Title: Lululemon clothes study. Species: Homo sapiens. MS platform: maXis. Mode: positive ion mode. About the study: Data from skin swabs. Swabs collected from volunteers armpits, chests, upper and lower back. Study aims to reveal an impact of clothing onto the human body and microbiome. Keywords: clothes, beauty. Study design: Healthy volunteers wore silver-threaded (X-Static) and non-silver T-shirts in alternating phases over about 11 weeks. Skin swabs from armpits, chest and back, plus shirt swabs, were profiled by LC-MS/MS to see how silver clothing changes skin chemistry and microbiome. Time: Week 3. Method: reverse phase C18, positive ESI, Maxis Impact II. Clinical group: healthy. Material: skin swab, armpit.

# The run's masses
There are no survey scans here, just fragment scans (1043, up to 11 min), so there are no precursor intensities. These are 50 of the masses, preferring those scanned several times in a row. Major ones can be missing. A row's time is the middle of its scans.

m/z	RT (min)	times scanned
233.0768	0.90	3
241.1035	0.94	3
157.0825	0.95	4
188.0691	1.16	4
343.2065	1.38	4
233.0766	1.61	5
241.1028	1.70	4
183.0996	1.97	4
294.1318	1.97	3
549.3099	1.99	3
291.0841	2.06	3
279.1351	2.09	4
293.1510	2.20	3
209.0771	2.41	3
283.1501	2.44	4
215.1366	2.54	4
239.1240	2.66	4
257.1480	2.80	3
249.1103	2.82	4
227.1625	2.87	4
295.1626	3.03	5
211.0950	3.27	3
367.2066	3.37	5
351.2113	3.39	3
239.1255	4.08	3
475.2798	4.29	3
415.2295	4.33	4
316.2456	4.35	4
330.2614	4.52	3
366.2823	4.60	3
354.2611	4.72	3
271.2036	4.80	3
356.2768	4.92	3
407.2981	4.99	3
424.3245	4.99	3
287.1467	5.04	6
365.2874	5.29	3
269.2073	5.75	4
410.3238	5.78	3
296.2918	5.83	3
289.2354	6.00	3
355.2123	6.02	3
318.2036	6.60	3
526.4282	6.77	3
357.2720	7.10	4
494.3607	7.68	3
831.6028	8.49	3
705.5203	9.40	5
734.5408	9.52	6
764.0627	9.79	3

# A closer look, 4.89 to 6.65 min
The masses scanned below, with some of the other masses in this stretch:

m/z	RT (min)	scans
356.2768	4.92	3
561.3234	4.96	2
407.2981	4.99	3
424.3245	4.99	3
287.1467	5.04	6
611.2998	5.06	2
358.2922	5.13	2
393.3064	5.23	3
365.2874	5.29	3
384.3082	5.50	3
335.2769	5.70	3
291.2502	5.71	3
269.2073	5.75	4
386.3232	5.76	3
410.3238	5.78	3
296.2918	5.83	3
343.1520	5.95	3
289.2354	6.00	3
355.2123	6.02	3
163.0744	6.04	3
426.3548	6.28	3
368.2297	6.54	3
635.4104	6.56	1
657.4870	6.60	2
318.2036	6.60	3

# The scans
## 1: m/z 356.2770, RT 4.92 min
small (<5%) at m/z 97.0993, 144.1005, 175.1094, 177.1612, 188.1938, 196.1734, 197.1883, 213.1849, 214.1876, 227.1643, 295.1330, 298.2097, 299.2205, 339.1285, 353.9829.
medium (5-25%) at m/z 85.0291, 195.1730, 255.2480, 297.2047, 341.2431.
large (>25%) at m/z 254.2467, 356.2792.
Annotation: Ion C20H38NO4+, likely [M+H]+ of C20H37NO4; structure open. A better scan would help confirm this. Estimated probability 0.83.
Peak assignments:
m/z 356.2792 precursor
m/z 299.2205 C17H31O4+ (loss of C3H7N)
m/z 297.2047 C17H29O4+ (loss of C3H9N)
m/z 254.2467 C16H32NO+ (loss of C4H6O3)
m/z 213.1849 C13H25O2+ (loss of C7H13NO2)
m/z 195.1730 C13H23O+ (loss of C7H15NO3)
m/z 144.1005 C7H14NO2+
m/z 85.0291 C4H5O2+

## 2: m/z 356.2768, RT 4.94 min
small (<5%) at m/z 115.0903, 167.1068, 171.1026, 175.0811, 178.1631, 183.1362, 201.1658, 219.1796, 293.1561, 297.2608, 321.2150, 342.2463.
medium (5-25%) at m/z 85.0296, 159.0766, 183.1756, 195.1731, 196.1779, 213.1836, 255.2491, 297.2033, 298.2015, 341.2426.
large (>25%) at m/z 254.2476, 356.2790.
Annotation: Tentative composition C20H38NO4+. A better scan would help confirm this. Estimated probability 0.79.
Peak assignments:
m/z 356.2790 precursor
m/z 298.2015 C16H28NO4+ (loss of C4H10)
m/z 297.2033 C17H29O4+ (loss of C3H9N)
m/z 254.2476 C16H32NO+ (loss of C4H6O3)
m/z 213.1836 C13H25O2+ (loss of C7H13NO2)
m/z 195.1731 C13H23O+ (loss of C7H15NO3)
m/z 183.1756 C12H23O+ (loss of C8H15NO3)
m/z 85.0296 C4H5O2+

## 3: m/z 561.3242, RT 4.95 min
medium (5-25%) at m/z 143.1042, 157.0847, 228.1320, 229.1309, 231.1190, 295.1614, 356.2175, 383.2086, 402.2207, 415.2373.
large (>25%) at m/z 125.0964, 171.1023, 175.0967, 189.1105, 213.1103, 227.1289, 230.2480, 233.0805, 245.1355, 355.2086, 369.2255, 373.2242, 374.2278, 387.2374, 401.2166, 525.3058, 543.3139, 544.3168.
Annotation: Tentative composition C28H49O11+.
Peak assignments:
m/z 543.3139 C28H47O10+ (loss of H2O)
m/z 525.3058 C28H45O9+ (loss of 2 H2O)
m/z 415.2373 C21H35O8+ (loss of C7H14O3)
m/z 401.2166 C20H33O8+ (loss of C8H16O3)
m/z 387.2374 C20H35O7+ (loss of C8H14O4)
m/z 383.2086 C20H31O7+ (loss of C8H18O4)
m/z 373.2242 C19H33O7+ (loss of C9H16O4)
m/z 369.2255 C20H33O6+ (loss of C8H16O5)
m/z 355.2086 C19H31O6+
m/z 245.1355 C19H17+
m/z 233.0805 C13H13O4+
m/z 231.1190 C18H15+
m/z 227.1289 C12H19O4+
m/z 213.1103 C11H17O4+
m/z 189.1105 C9H17O4+
m/z 175.0967 C8H15O4+
m/z 171.1023 C9H15O3+
m/z 157.0847 C8H13O3+
m/z 125.0964 C8H13O+

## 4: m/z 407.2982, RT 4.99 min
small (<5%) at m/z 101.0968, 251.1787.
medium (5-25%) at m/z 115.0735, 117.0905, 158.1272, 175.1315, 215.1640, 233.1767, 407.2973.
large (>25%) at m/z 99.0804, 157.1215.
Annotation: Ion C21H43O7+, likely [M+H]+ of C21H42O7; structure open. Estimated probability 0.90. Likely class: Organooxygen compounds.
Peak assignments:
m/z 407.2973 precursor
m/z 233.1767 C12H25O4+ (loss of C9H18O3)
m/z 215.1640 C12H23O3+ (loss of C9H20O4)
m/z 175.1315 C9H19O3+
m/z 157.1215 C9H17O2+
m/z 117.0905 C6H13O2+
m/z 101.0968 C6H13O+
m/z 99.0804 C6H11O+
Ranked candidates for C21H42O7 [M+H]+:
C=CCOCC(C)OCC(C)OCC(C)OCC(C)OCC(C)OCC(C)O: 0.45
something else: 0.55

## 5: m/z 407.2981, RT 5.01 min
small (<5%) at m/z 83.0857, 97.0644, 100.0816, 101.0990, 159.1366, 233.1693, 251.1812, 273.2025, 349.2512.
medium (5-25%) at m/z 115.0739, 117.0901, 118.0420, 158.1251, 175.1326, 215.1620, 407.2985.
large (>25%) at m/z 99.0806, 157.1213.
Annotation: Ion C21H43O7+, likely [M+H]+ of C21H42O7; structure open. Estimated probability 0.88. Likely class: Organooxygen compounds.
Peak assignments:
m/z 407.2985 precursor
m/z 215.1620 C12H23O3+ (loss of C9H20O4)
m/z 175.1326 C9H19O3+
m/z 157.1213 C9H17O2+
m/z 117.0901 C6H13O2+
m/z 115.0739 C6H11O2+
m/z 99.0806 C6H11O+
Ranked candidates for C21H42O7 [M+H]+:
C=CCOCC(C)OCC(C)OCC(C)OCC(C)OCC(C)OCC(C)O: 0.45
something else: 0.55

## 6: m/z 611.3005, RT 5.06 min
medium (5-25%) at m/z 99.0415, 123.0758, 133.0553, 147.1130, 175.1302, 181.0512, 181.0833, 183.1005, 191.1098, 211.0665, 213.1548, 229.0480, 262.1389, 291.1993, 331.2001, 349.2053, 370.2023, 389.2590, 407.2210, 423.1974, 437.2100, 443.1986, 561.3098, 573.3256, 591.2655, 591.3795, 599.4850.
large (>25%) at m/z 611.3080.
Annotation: The ion is C29H48NaO12+. Another ion of the same compound would help confirm this.

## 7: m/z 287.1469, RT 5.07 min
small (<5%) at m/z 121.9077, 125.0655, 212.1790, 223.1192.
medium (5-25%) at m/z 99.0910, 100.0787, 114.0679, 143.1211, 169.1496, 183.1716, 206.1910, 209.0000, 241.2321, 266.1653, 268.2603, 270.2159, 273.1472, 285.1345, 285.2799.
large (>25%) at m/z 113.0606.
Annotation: Tentative composition C17H20NO3+. What was isolated is the M+1 isotope of that ion. Estimated probability 0.60.

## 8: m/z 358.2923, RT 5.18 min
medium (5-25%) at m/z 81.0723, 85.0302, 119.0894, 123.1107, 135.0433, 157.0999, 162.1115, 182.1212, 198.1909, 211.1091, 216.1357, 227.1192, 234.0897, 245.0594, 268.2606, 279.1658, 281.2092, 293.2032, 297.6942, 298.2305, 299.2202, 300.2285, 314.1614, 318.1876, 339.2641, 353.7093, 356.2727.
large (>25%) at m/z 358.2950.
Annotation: Tentative composition C20H40NO4+. A better scan would help confirm this.

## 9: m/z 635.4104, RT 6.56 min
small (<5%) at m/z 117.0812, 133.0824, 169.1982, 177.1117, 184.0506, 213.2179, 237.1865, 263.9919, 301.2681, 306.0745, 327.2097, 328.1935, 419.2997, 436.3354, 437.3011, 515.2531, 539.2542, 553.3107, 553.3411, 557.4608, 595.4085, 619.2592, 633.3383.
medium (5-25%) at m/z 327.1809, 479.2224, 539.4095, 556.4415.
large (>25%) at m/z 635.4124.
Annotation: Tentative composition C31H64KO10+. Another ion of the same compound would help confirm this.

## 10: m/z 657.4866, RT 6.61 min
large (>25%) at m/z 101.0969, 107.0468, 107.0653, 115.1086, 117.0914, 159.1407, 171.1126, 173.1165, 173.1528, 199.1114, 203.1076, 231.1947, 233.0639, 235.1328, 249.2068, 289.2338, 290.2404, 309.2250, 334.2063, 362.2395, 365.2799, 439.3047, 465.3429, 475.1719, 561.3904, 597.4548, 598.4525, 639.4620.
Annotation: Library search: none. Formula: undetermined.

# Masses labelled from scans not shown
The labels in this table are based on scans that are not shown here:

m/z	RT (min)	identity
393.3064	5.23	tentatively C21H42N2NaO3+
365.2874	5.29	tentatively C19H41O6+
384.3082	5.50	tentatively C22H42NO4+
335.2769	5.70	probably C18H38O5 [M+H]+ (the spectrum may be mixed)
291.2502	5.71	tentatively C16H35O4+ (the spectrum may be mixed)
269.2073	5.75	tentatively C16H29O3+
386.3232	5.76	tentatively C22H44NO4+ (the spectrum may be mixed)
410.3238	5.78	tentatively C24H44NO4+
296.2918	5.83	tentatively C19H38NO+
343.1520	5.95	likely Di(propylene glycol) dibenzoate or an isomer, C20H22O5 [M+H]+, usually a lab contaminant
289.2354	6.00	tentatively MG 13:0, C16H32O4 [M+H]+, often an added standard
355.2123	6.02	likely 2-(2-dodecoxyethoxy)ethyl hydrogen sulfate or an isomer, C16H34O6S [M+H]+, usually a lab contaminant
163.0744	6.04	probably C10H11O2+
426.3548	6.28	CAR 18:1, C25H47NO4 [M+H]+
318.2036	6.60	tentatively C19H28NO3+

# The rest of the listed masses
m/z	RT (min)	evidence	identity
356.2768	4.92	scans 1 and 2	probably C20H37NO4 [M+H]+
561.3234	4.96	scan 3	tentatively C28H49O11+
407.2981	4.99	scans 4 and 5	probably C21H42O7 [M+H]+
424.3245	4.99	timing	probably [M+NH4]+ of the molecule that gives 407.2981 (C21H42O7)
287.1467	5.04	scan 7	perhaps an isotope peak of C17H20NO3+
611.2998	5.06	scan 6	probably C29H48NaO12+
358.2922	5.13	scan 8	tentatively C20H40NO4+
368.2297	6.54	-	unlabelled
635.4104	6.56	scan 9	tentatively C31H64KO10+
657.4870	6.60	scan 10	unlabelled

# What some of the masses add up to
- At 4.99 min, 2 masses probably come from one molecule, C21H42O7: 407.2981 [M+H]+ and 424.3245 [M+NH4]+.